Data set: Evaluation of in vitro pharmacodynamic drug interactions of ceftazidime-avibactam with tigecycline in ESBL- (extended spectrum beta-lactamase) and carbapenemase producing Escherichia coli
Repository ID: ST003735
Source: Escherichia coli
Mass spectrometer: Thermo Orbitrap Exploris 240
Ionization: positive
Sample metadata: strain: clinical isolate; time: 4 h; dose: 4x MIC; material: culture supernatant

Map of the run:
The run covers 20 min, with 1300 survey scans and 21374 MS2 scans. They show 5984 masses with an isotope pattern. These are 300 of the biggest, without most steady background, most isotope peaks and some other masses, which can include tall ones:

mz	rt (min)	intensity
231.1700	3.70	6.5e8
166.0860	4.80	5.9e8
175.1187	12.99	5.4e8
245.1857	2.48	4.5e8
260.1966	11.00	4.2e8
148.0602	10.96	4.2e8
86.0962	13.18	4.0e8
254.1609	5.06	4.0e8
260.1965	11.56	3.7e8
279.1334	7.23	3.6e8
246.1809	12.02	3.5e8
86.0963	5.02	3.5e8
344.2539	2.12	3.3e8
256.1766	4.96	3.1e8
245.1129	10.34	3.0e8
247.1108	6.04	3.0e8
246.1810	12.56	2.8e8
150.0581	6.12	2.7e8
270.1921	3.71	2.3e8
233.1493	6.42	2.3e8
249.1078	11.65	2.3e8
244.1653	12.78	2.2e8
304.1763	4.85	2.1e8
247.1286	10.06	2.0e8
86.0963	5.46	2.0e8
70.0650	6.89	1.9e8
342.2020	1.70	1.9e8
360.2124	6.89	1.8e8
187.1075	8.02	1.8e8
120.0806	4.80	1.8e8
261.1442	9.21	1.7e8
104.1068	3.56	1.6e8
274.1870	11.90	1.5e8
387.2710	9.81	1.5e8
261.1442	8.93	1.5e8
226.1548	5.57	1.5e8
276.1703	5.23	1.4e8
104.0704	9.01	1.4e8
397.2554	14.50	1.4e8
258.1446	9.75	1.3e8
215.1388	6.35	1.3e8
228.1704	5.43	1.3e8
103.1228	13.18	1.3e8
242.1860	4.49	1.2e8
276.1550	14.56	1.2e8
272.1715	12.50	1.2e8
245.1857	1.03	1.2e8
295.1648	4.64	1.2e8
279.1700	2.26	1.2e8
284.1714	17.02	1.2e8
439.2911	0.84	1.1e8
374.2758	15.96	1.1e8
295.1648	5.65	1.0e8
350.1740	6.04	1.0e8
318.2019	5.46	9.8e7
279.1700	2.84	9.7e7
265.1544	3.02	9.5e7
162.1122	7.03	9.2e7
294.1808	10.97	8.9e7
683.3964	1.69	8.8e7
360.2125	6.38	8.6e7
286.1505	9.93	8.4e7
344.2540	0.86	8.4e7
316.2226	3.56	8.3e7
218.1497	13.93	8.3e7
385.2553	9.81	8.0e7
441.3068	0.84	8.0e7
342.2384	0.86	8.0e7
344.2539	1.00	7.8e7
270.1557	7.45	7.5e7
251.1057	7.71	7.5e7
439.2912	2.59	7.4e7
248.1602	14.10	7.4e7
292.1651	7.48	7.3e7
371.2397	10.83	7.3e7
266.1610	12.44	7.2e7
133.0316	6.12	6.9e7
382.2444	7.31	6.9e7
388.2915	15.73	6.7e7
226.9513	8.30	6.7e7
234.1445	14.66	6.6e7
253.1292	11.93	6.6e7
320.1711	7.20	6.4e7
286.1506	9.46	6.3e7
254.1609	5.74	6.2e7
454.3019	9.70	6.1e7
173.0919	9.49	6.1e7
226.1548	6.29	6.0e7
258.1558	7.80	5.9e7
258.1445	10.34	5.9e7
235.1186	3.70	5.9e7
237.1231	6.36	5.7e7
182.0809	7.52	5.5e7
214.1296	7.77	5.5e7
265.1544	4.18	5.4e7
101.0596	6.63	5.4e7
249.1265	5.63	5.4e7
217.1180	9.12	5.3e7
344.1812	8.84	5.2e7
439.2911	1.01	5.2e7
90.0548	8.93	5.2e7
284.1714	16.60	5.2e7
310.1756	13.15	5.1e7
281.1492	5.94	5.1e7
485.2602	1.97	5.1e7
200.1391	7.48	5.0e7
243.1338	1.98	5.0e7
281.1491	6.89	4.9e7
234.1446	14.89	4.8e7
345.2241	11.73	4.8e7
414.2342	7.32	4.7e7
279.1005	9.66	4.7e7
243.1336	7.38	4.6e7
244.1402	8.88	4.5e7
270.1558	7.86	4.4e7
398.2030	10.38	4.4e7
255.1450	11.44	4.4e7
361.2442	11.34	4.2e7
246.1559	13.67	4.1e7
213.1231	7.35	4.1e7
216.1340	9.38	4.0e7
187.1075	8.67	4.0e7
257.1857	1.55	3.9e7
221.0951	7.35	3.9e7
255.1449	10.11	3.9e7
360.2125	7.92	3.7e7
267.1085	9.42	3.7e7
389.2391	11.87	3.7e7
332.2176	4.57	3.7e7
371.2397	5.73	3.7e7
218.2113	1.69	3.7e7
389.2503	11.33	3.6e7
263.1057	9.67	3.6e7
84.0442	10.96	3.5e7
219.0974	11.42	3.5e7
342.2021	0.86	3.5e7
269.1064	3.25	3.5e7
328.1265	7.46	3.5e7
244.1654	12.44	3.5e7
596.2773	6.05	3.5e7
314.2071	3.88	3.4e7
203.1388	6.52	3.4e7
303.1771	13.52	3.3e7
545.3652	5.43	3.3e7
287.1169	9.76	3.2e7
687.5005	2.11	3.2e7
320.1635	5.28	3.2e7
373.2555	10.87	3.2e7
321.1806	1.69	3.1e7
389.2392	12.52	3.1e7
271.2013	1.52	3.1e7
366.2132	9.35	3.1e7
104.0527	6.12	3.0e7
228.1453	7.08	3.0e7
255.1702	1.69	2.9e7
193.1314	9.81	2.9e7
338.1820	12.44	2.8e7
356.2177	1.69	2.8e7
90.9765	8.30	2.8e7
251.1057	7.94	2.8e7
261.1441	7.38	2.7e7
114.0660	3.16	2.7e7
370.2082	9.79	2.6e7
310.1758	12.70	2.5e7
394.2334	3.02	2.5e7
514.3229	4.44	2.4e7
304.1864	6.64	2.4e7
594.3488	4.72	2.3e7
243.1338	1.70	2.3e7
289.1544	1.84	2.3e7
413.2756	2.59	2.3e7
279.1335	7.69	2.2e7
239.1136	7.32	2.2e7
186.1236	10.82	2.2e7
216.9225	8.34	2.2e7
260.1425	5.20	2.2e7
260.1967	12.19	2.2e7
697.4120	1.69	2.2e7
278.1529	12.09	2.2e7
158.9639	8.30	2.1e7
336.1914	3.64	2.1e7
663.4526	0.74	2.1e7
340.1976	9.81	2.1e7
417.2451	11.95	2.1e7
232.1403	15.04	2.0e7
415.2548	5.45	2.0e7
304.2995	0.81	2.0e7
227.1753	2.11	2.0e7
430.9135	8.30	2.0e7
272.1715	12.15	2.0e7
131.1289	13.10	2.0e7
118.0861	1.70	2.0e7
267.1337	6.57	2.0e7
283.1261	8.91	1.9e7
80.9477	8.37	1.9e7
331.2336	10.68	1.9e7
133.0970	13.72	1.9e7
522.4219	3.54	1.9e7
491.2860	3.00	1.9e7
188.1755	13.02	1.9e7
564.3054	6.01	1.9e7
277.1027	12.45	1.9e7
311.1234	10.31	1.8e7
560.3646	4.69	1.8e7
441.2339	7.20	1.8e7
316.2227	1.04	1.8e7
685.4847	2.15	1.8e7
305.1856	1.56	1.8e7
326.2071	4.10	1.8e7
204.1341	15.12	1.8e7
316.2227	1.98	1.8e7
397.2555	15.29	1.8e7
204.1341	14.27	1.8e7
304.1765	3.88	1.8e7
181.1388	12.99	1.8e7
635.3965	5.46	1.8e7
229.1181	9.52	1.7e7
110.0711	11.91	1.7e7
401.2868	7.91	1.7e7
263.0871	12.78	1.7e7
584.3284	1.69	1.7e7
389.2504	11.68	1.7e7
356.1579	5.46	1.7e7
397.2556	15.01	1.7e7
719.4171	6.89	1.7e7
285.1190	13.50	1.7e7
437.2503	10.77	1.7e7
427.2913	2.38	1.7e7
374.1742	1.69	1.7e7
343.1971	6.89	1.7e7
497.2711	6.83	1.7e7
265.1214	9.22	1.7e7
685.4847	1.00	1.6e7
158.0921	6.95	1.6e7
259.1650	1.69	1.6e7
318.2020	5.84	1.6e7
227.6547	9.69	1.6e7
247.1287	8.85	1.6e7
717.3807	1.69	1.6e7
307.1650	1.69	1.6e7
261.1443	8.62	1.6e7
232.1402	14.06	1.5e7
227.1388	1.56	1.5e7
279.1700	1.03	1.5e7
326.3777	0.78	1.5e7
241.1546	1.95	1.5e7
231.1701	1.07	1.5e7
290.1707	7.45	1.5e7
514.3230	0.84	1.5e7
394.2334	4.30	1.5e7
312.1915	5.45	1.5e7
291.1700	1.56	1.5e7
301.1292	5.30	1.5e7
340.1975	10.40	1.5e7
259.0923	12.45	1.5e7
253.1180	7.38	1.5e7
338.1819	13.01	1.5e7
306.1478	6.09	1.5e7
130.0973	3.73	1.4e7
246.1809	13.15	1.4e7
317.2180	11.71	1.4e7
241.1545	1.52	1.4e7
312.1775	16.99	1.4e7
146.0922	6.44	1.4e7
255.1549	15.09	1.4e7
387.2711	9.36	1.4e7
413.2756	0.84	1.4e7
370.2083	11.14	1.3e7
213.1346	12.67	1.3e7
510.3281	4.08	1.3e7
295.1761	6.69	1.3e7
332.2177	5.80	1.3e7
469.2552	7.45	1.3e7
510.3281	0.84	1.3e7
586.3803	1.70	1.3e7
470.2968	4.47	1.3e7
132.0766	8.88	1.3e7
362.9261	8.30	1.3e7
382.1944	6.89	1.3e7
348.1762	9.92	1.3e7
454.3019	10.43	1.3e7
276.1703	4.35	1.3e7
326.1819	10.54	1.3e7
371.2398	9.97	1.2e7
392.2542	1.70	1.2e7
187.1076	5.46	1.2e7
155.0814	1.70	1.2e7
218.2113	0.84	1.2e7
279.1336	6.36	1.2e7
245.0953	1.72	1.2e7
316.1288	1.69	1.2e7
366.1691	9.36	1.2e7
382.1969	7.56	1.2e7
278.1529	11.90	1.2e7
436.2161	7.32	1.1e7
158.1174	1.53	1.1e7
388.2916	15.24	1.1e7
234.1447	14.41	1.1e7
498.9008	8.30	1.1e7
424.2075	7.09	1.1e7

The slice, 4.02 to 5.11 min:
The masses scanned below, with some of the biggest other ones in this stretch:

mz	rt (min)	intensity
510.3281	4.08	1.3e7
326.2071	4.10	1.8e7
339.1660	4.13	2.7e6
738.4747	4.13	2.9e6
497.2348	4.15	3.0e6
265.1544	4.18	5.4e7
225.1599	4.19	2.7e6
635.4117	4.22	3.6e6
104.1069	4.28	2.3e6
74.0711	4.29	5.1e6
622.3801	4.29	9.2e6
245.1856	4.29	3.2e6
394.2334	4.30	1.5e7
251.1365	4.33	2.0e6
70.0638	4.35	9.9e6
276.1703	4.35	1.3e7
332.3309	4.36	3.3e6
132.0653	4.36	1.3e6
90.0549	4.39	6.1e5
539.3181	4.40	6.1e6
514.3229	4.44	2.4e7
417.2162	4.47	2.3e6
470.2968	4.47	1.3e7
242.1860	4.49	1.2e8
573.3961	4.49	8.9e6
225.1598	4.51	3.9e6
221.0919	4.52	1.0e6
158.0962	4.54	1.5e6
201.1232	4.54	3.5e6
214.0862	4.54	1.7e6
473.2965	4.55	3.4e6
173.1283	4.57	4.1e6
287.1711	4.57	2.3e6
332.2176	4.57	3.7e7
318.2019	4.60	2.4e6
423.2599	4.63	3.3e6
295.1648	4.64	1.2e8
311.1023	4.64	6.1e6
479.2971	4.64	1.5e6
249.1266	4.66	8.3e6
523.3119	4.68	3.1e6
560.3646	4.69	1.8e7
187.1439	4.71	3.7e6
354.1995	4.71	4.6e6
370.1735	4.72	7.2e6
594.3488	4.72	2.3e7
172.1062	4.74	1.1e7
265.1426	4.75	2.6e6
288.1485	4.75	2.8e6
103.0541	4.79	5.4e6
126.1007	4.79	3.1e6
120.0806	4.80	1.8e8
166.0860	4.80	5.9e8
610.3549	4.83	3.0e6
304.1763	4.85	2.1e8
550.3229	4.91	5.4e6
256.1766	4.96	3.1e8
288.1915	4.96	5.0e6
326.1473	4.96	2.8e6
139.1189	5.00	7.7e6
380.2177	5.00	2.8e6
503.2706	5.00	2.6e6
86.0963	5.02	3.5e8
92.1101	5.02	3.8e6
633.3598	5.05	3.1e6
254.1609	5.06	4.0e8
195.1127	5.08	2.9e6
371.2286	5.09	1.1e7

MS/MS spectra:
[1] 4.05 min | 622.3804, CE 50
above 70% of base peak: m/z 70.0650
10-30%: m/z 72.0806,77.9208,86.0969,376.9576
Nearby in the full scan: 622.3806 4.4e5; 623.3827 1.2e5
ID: Fragments with one fitting formula: 72.0806 C4H10N+, 70.0650 C4H8N+. Possible markers: 70.0650 (proline immonium). Tentative formulas, best first: C30H56NO12+, score 0.09.

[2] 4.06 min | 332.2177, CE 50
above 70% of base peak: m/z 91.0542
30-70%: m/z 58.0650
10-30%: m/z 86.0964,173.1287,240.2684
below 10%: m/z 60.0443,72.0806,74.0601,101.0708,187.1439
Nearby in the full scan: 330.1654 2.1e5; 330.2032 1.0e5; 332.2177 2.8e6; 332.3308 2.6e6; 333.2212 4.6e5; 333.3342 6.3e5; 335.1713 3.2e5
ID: Ion C15H30N3O5+, likely [M+H]+ of C15H29N3O5; structure open. This scan alone may not settle the call. Confidence 0.93.
Annotated peaks: 58.0650 = C3H8N+; 60.0443 = C2H6NO+; 74.0601 = C3H8NO+; 86.0964 = C5H12N+; 91.0542 = C7H7+; 173.1287 = C8H17N2O2+; 187.1439 = C9H19N2O2+

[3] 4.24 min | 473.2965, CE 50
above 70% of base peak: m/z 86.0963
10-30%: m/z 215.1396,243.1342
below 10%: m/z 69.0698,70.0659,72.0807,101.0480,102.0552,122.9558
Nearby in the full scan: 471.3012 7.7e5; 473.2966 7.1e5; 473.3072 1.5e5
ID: Ion formula C22H41N4O7+; adduct and structure open. Confidence 1.00.
Annotated peaks: 69.0698 = C5H9+; 70.0659 = C4H8N+; 72.0807 = C4H10N+; 86.0963 = C5H12N+; 102.0552 = C4H8NO2+; 215.1396 = C10H19N2O3+; 243.1342 = C11H19N2O4+

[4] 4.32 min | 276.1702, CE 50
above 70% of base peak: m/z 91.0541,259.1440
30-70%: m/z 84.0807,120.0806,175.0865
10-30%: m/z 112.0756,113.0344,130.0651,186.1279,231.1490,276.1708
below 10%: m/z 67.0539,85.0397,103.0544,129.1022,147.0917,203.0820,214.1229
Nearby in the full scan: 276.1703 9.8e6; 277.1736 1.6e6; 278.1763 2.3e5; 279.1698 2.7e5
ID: Ion formula C15H22N3O2+; adduct and structure open. Confidence 1.00.
Annotated peaks: 67.0539 = C5H7+; 84.0807 = C5H10N+; 91.0541 = C7H7+; 112.0756 = C6H10NO+; 113.0344 = C4H5N2O2+; 120.0806 = C8H10N+; 129.1022 = C6H13N2O+; 130.0651 = C9H8N+; 147.0917 = C9H11N2+; 175.0865 = C10H11N2O+; 186.1279 = C13H16N+ (loss of C2H6N2O2); 203.0820 = C11H11N2O2+ (loss of C4H11N); 231.1490 = C14H19N2O+ (loss of CH3NO); 259.1440 = C15H19N2O2+ (loss of NH3); 276.1708 = C15H22N3O2+ precursor

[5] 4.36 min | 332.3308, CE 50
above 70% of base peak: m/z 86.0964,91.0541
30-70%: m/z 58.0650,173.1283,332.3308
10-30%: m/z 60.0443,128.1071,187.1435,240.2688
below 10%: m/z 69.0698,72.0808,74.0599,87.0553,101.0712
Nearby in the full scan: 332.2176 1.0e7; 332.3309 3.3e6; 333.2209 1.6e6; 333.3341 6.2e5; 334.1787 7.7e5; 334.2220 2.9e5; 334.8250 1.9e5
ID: [M]+ of C23H42N; probably Benzyl-dimethyl-tetradecylammonium, CCCCCCCCCCCCCC[N+](C)(C)Cc1ccccc1 or a near isomer. Confidence 0.79. The spectrum may be mixed.
Annotated peaks: 58.0650 = C3H8N+; 69.0698 = C5H9+; 72.0808 = C4H10N+; 86.0964 = C5H12N+; 91.0541 = C7H7+; 240.2688 = C16H34N+ (loss of C7H8); 332.3308 = C23H42N+ precursor

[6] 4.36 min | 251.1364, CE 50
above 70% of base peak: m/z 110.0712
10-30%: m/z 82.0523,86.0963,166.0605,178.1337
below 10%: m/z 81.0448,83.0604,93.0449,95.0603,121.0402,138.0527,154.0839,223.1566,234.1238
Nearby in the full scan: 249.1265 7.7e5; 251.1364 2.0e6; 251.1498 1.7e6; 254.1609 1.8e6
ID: Ion formula C11H20N2NaO3+; adduct and structure open. This ion alone may not settle the call.

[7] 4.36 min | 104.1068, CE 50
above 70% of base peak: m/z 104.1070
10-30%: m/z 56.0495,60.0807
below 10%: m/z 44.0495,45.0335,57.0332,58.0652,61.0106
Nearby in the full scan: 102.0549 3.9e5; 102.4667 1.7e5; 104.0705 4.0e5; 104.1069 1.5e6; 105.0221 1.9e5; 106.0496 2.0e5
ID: [M]+ of C5H14NO, probably Choline, C[N+](C)(C)CCO. Confidence 0.89.
Candidates for C5H14NO [M]+, with the chance of each: Choline, C[N+](C)(C)CCO (89%); other (11%)
Annotated peaks: 44.0495 = C2H6N+ (loss of C3H8O); 45.0335 = C2H5O+ (loss of C3H9N); 56.0495 = C3H6N+; 58.0652 = C3H8N+ dimethyliminium; 60.0807 = C3H10N+ protonated trimethylamine; 104.1070 = C5H14NO+ precursor

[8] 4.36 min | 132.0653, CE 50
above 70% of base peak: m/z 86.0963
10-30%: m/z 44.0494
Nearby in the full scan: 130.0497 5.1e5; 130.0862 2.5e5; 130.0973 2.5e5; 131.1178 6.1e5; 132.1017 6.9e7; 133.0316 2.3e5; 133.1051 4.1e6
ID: Ion formula C5H10NO3+; adduct and structure open. Some main peaks are unassigned, so the spectrum may be mixed. The spectrum may be mixed.

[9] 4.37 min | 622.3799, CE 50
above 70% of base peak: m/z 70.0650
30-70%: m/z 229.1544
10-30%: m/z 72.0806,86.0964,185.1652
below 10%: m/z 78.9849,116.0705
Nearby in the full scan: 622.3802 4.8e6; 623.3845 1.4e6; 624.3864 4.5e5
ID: Fragments with one fitting formula: 86.0964 C5H12N+, 72.0806 C4H10N+, 70.0650 C4H8N+. Possible markers: 86.0964 (leucine or isoleucine immonium), 70.0650 (proline immonium).

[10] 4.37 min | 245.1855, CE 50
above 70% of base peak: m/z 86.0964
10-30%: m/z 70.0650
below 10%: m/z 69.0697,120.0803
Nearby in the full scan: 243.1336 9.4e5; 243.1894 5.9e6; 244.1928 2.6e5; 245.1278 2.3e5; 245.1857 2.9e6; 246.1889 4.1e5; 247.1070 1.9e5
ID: [M+H]+ of C12H24N2O3; a weak lead is H-Leu-Ile-OH, CCC(C)C(NC(=O)C(N)CC(C)C)C(=O)O or something close to it. Confidence 0.58.
Annotated peaks: 69.0697 = C5H9+; 70.0650 = C4H8N+; 86.0964 = C5H12N+; 120.0803 = C8H10N+

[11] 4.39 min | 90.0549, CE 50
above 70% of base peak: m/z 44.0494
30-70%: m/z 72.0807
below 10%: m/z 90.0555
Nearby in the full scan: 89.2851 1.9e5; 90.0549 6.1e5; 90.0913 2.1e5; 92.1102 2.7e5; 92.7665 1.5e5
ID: Ion formula C3H8NO2+; adduct and structure open. May be an in-source fragment. Confidence 1.00.
Annotated peaks: 44.0494 = C2H6N+ (loss of CH2O2); 90.0555 = C3H8NO2+ precursor

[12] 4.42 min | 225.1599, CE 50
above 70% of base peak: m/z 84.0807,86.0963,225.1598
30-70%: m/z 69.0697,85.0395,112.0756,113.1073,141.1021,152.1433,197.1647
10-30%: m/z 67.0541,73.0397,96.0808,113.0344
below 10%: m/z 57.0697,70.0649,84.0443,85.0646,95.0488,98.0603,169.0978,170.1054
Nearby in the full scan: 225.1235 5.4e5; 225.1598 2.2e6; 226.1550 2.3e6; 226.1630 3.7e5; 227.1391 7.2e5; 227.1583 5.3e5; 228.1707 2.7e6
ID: Best ion formula, uncertain: C12H21N2O2+. Confidence 0.80.
Annotated peaks: 57.0697 = C4H9+; 67.0541 = C5H7+; 69.0697 = C5H9+; 70.0649 = C4H8N+; 73.0397 = C2H5N2O+; 84.0443 = C4H6NO+; 84.0807 = C5H10N+; 85.0395 = C3H5N2O+; 85.0646 = C5H9O+; 86.0963 = C5H12N+; 95.0488 = C6H7O+; 96.0808 = C6H10N+; 98.0603 = C5H8NO+; 112.0756 = C6H10NO+; 113.0344 = C4H5N2O2+; 113.1073 = C6H13N2+; 141.1021 = C7H13N2O+ (loss of C5H8O); 152.1433 = C10H18N+ (loss of C2H3NO2); 169.0978 = C8H13N2O2+ (loss of C4H8); 197.1647 = C11H21N2O+ (loss of CO); 225.1598 = C12H21N2O2+ precursor

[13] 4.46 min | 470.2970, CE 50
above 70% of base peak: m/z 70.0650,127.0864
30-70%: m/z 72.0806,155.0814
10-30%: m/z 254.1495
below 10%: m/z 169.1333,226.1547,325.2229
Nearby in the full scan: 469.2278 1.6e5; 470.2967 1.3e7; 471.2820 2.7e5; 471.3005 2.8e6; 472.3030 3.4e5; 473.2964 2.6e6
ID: Ion C22H40N5O6+, likely [M+H]+ of C22H39N5O6; structure open. Confidence 0.99.
Candidates for C22H39N5O6 [M+H]+, with the chance of each: CC(C)C(NC(=O)C(NC(=O)C(NC(=O)C1CCCN1C(=O)CN)C(C)C)C(C)C)C(=O)O (in silico) (21%); other (79%)
Annotated peaks: 70.0650 = C4H8N+; 72.0806 = C4H10N+; 127.0864 = C6H11N2O+; 155.0814 = C7H11N2O2+; 169.1333 = C9H17N2O+; 226.1547 = C11H20N3O2+; 254.1495 = C12H20N3O3+

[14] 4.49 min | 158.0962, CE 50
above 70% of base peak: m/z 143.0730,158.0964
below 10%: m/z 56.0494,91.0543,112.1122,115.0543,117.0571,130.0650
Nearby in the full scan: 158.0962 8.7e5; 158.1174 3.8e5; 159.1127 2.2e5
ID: Ion formula C11H12N+; adduct and structure open. Confidence 1.00.
Annotated peaks: 56.0494 = C3H6N+; 130.0650 = C9H8N+ (loss of C2H4); 143.0730 = C10H9N+•; 158.0964 = C11H12N+ precursor

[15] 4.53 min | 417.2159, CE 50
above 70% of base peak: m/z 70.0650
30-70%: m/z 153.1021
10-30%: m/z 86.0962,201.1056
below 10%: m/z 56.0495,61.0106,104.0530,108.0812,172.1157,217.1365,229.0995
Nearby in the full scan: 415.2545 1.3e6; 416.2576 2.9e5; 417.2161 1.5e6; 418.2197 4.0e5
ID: Ion C18H33N4O5S+, likely [M+H]+ of C18H32N4O5S; structure open. Confidence 0.99.
Annotated peaks: 70.0650 = C4H8N+; 86.0962 = C5H12N+; 104.0530 = C4H10NS+; 153.1021 = C8H13N2O+; 172.1157 = C9H18NS+; 201.1056 = C9H17N2OS+; 217.1365 = C10H21N2OS+; 229.0995 = C10H17N2O2S+

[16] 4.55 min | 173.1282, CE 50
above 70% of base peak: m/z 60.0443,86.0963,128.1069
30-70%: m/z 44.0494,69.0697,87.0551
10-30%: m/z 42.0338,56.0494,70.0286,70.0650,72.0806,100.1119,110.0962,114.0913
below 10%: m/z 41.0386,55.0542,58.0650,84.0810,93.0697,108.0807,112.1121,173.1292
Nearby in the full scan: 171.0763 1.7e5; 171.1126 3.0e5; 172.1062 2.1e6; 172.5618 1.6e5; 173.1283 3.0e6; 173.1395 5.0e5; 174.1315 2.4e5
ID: Ion formula C8H17N2O2+; adduct and structure open. Confidence 0.95.
Annotated peaks: 41.0386 = C3H5+; 42.0338 = C2H4N+; 44.0494 = C2H6N+; 55.0542 = C4H7+; 56.0494 = C3H6N+; 58.0650 = C3H8N+; 60.0443 = C2H6NO+; 69.0697 = C5H9+; 70.0286 = C3H4NO+; 70.0650 = C4H8N+; 72.0806 = C4H10N+; 84.0810 = C5H10N+ (loss of C3H7NO2); 86.0963 = C5H12N+ (loss of C3H5NO2); 87.0551 = C3H7N2O+ (loss of C5H10O); 93.0697 = C7H9+; 100.1119 = C6H14N+ (loss of C2H3NO2); 108.0807 = C7H10N+; 110.0962 = C7H12N+ (loss of CH5NO2); 112.1121 = C7H14N+ (loss of CH3NO2); 114.0913 = C6H12NO+ (loss of C2H5NO); 128.1069 = C7H14NO+ (loss of CH3NO); 173.1292 = C8H17N2O2+ precursor

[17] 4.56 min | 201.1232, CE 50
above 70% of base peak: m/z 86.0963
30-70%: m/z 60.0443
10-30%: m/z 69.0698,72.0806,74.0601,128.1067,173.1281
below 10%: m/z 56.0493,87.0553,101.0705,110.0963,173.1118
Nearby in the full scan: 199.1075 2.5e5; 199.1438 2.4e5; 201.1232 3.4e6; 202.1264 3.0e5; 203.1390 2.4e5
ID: Ion formula C9H17N2O3+; adduct and structure open. Confidence 1.00.
Candidates for C9H16N2O3 [M+H]+, with the chance of each: Cyclo-(Ile-Ser), CCC(C)C1NC(=O)C(CO)NC1=O (6%); CC(C)CC1N=C(O)C(CO)N=C1O (4%); other (90%)
Annotated peaks: 56.0493 = C3H6N+; 60.0443 = C2H6NO+; 69.0698 = C5H9+; 72.0806 = C4H10N+; 74.0601 = C3H8NO+; 86.0963 = C5H12N+; 87.0553 = C3H7N2O+; 128.1067 = C7H14NO+ (loss of C2H3NO2); 173.1281 = C8H17N2O2+ (loss of CO)

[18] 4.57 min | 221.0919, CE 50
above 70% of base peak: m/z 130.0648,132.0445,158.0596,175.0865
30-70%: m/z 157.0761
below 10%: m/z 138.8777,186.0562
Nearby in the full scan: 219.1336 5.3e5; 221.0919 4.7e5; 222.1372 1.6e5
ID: Ion C11H13N2O3+, likely [M+H]+ of C11H12N2O3; structure open. Confidence 0.95.
Candidates for C11H12N2O3 [M+H]+, with the chance of each: Oxindolylalanine, NC(CC1C(=O)Nc2ccccc21)C(=O)O (49%); O=C(O)C1CC2c3ccccc3NOC2N1 (4%); 2-(3-amino-2-oxo-3,4-dihydro-1H-quinolin-4-yl)acetic acid, NC1C(=O)Nc2ccccc2C1CC(=O)O (4%); O=C(O)C1CC2(O)c3ccccc3NC2N1 (3%); other (40%)
Annotated peaks: 130.0648 = C9H8N+ (loss of C2H5NO3); 132.0445 = C8H6NO+ (loss of C3H7NO2); 157.0761 = C10H9N2+ (loss of CH2O2 + H2O); 158.0596 = C10H8NO+ (loss of CH5NO2); 175.0865 = C10H11N2O+ (loss of CH2O2)

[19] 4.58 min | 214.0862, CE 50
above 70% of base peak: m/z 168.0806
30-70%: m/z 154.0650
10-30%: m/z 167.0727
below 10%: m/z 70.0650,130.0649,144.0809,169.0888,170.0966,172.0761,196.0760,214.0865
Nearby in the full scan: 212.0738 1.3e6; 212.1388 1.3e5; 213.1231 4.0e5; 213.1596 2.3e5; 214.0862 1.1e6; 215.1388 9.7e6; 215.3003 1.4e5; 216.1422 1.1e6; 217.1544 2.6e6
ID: Ion C13H12NO2+, likely [M+H]+ of C13H11NO2; structure open. Confidence 0.95.
Candidates for C13H11NO2 [M+H]+, with the chance of each: 5-(1H-indol-3-yl)penta-2,4-dienoic acid, O=C(O)C=CC=Cc1c[nH]c2ccccc12 (7%); 2-(3H-pyrrolo[1,2-a]indol-3-yl)acetic acid, O=C(O)CC1C=Cn2c1cc1ccccc12 (5%); other (88%)
Annotated peaks: 130.0649 = C9H8N+ (loss of C4H4O2); 144.0809 = C10H10N+ (loss of C3H2O2); 154.0650 = C11H8N+ (loss of C2H4O2); 167.0727 = C12H9N+•; 168.0806 = C12H10N+ (loss of CH2O2); 172.0761 = C11H10NO+ (loss of C2H2O); 196.0760 = C13H10NO+ (loss of H2O); 214.0865 = C13H12NO2+ precursor

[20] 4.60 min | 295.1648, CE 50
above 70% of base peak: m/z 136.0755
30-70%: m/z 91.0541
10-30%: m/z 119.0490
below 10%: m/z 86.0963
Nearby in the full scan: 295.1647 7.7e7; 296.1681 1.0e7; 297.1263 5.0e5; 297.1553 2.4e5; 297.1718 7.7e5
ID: Ion formula C15H23N2O4+; adduct and structure open. Confidence 1.00.
Annotated peaks: 86.0963 = C5H12N+; 91.0541 = C7H7+; 119.0490 = C8H7O+; 136.0755 = C8H10NO+

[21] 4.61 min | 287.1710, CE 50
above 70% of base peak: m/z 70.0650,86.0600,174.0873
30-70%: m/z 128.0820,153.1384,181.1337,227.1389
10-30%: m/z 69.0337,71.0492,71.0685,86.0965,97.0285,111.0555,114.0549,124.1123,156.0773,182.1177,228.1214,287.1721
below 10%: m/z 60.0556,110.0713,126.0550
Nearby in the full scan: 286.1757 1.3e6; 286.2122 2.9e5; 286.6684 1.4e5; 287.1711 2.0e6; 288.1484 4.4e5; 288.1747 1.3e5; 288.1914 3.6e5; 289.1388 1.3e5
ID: Ion C12H23N4O4+, likely [M+H]+ of C12H22N4O4; structure open. Confidence 0.99. Class: Carboxylic acids and derivatives.
Annotated peaks: 69.0337 = C4H5O+; 70.0650 = C4H8N+; 71.0492 = C4H7O+; 86.0600 = C4H8NO+; 86.0965 = C5H12N+; 97.0285 = C5H5O2+; 110.0713 = C5H8N3+; 111.0555 = C5H7N2O+; 114.0549 = C5H8NO2+; 124.1123 = C8H14N+; 126.0550 = C6H8NO2+; 128.0820 = C5H10N3O+; 153.1384 = C9H17N2+; 156.0773 = C6H10N3O2+; 174.0873 = C6H12N3O3+; 181.1337 = C10H17N2O+; 182.1177 = C10H16NO2+; 227.1389 = C11H19N2O3+ (loss of CH4N2O); 228.1214 = C9H16N4O3+•; 287.1721 = C12H23N4O4+ precursor

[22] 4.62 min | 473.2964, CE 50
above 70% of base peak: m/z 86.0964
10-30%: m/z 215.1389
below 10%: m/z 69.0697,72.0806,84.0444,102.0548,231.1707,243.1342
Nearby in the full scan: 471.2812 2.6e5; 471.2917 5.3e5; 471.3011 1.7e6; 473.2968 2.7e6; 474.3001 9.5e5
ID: Ion formula C22H41N4O7+; adduct and structure open. Confidence 1.00.
Annotated peaks: 69.0697 = C5H9+; 72.0806 = C4H10N+; 84.0444 = C4H6NO+; 86.0964 = C5H12N+; 102.0548 = C4H8NO2+; 215.1389 = C10H19N2O3+; 243.1342 = C11H19N2O4+

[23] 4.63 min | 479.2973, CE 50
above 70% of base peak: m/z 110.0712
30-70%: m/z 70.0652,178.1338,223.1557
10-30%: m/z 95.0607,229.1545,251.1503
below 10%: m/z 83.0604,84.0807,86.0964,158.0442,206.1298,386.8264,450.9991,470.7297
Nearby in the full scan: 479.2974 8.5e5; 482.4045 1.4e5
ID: Ion C23H39N6O5+, likely [M+H]+ of C23H38N6O5; structure open. Confidence 1.00.
Candidates for C23H38N6O5 [M+H]+, with the chance of each: CC(C)CC(NC(=O)C1CCCN1C(=O)C(CC(C)C)NC(=O)C(N)Cc1cnc[nH]1)C(=O)O (in silico) (8%); CCC(C)C(NC(=O)C1CCCN1C(=O)C(NC(=O)C(N)Cc1cnc[nH]1)C(C)CC)C(=O)O (in silico) (3%); CCC(C)C(NC(=O)C1CCCN1C(=O)C(CC(C)C)NC(=O)C(N)Cc1cnc[nH]1)C(=O)O (in silico) (3%); CCC(C)C(NC(=O)C(N)Cc1cnc[nH]1)C(=O)N1CCCC1C(=O)NC(CC(C)C)C(=O)O (in silico) (3%); other (83%)
Annotated peaks: 70.0652 = C4H8N+; 83.0604 = C4H7N2+; 86.0964 = C5H12N+; 95.0607 = C5H7N2+; 110.0712 = C5H8N3+; 178.1338 = C10H16N3+; 223.1557 = C11H19N4O+; 229.1545 = C11H21N2O3+; 251.1503 = C12H19N4O2+

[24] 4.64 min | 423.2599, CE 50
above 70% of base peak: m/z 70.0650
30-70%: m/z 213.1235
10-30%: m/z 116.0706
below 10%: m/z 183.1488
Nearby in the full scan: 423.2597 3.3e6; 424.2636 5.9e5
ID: Ion C21H35N4O5+, likely [M+H]+ of C21H34N4O5; structure open. Confidence 0.99.
Candidates for C21H34N4O5 [M+H]+, with the chance of each: CC(C)CC(NC(=O)C1CCCN1)C(=O)N1CCCC1C(=O)N1CCCC1C(=O)O (in silico) (7%); CCC(C)C(NC(=O)C1CCCN1)C(=O)N1CCCC1C(=O)N1CCCC1C(=O)O (in silico) (6%); other (87%)
Annotated peaks: 70.0650 = C4H8N+; 116.0706 = C5H10NO2+; 183.1488 = C10H19N2O+; 213.1235 = C10H17N2O3+

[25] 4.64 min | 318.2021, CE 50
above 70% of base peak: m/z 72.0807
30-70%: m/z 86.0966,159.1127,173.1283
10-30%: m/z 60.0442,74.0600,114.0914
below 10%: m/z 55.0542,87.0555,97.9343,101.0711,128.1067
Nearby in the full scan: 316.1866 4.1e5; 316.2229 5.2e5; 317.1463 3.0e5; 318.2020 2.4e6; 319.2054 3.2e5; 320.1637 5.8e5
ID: Ion C14H28N3O5+, likely [M+H]+ of C14H27N3O5; structure open. Confidence 1.00.
Candidates for C14H27N3O5 [M+H]+, with the chance of each: Ser-Val-Leu, CC(C)CC(NC(=O)C(NC(=O)C(N)CO)C(C)C)C(=O)O (12%); Ser-Leu-Val, CC(C)CC(NC(=O)C(N)CO)C(=O)NC(C(=O)O)C(C)C (6%); Ser-Val-Ile, CCC(C)C(NC(=O)C(NC(=O)C(N)CO)C(C)C)C(=O)O (4%); other (78%)
Annotated peaks: 55.0542 = C4H7+; 60.0442 = C2H6NO+; 72.0807 = C4H10N+; 74.0600 = C3H8NO+; 86.0966 = C5H12N+; 87.0555 = C3H7N2O+; 101.0711 = C4H9N2O+; 114.0914 = C6H12NO+; 128.1067 = C7H14NO+; 159.1127 = C7H15N2O2+; 173.1283 = C8H17N2O2+

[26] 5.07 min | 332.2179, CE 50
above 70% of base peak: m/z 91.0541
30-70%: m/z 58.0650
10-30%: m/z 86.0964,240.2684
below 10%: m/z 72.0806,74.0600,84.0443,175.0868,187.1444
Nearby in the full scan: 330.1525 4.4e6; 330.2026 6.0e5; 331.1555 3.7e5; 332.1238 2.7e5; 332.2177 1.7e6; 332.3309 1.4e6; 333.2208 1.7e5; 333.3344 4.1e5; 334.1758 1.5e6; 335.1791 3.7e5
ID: Ion C15H30N3O5+, likely [M+H]+ of C15H29N3O5; structure open. This scan alone may not settle the call. Confidence 0.92.
Candidates for C15H29N3O5 [M+H]+, with the chance of each: Ile-Thr-Val, CCC(C)C(N)C(=O)NC(C(=O)NC(C(=O)O)C(C)C)C(C)O (45%); Leu-Thr-Val, CC(C)CC(N)C(=O)NC(C(=O)NC(C(=O)O)C(C)C)C(C)O (7%); other (48%)
Annotated peaks: 58.0650 = C3H8N+; 72.0806 = C4H10N+; 74.0600 = C3H8NO+; 84.0443 = C4H6NO+; 86.0964 = C5H12N+; 91.0541 = C7H7+; 175.0868 = C10H11N2O+; 187.1444 = C9H19N2O2+

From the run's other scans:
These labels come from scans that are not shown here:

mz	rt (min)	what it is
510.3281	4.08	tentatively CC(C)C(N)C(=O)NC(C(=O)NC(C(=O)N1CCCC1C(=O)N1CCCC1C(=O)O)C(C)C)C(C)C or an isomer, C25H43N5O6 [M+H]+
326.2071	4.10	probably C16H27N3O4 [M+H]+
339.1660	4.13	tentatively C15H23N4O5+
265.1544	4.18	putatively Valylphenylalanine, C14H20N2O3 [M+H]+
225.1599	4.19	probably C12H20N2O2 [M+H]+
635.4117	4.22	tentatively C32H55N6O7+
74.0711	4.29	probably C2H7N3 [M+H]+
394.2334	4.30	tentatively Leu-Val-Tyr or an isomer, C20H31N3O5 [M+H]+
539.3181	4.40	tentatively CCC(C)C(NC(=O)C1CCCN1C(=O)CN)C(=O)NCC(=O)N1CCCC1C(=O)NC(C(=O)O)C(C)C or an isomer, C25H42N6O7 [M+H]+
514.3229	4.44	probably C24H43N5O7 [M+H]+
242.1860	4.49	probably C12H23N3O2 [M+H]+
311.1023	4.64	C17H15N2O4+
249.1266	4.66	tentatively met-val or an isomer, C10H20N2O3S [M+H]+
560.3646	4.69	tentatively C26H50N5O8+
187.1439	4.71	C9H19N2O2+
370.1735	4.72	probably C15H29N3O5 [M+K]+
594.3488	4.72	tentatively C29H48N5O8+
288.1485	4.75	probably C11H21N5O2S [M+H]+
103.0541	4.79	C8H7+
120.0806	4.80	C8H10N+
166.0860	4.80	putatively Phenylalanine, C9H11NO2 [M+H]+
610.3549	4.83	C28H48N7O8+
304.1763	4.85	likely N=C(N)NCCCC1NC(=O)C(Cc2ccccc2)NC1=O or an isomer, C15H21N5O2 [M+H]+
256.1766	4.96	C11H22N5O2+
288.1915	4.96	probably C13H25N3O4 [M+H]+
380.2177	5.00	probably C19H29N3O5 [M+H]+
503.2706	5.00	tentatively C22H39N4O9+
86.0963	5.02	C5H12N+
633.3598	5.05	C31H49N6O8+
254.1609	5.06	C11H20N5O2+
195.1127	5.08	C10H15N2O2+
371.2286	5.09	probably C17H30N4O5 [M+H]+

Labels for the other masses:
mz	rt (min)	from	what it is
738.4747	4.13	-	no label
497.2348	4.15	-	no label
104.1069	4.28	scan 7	likely Choline, C5H14NO [M]+
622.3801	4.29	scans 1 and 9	no label
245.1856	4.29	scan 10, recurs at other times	tentatively H-Leu-Ile-OH or an isomer, C12H24N2O3 [M+H]+ (perhaps background, or a peak's tail)
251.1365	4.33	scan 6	probably C11H20N2NaO3+
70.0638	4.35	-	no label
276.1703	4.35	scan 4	C15H22N3O2+
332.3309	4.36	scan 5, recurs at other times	likely Benzyl-dimethyl-tetradecylammonium or an isomer, C23H42N [M]+ (the spectrum may be mixed), usually a lab contaminant (perhaps background, or a peak's tail)
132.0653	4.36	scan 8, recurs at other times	probably C5H10NO3+ (the spectrum may be mixed) (perhaps background, or a peak's tail)
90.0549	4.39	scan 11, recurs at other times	C3H8NO2+ (perhaps background, or a peak's tail)
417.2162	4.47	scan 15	probably C18H32N4O5S [M+H]+
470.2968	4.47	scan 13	probably C22H39N5O6 [M+H]+
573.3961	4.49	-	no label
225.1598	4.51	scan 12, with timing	probably [M+H-NH3]+ of the molecule that gives 242.1860 (C12H23N3O2)
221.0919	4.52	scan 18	probably C11H12N2O3 [M+H]+
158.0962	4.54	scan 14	C11H12N+
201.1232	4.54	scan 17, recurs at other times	C9H17N2O3+ (perhaps background, or a peak's tail)
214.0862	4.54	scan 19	probably C13H11NO2 [M+H]+
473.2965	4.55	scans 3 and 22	C22H41N4O7+
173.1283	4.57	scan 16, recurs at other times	C8H17N2O2+ (perhaps background, or a peak's tail)
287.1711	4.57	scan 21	probably C12H22N4O4 [M+H]+
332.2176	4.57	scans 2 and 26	probably C15H29N3O5 [M+H]+
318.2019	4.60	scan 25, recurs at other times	probably C14H27N3O5 [M+H]+ (perhaps background, or a peak's tail)
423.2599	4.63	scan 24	probably C21H34N4O5 [M+H]+
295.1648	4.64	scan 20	C15H23N2O4+
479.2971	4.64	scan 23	probably C23H38N6O5 [M+H]+
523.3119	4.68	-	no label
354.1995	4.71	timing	probably [M+Na]+ of the molecule that gives 370.1735 (C15H29N3O5)
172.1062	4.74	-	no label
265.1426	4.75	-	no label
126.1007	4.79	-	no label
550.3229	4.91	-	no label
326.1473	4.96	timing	probably [M+K]+ of the molecule that gives 288.1915 (C13H25N3O4)
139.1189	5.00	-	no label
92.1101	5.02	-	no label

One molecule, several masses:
- At 4.49 min, 2 masses probably come from one molecule, C12H23N3O2: 242.1860 [M+H]+ and 225.1598 [M+H-NH3]+.
- At 4.72 min, 2 masses probably come from one molecule, C15H29N3O5: 370.1735 [M+K]+ and 354.1995 [M+Na]+.
- At 4.96 min, 2 masses probably come from one molecule, C13H25N3O4: 288.1915 [M+H]+ and 326.1473 [M+K]+.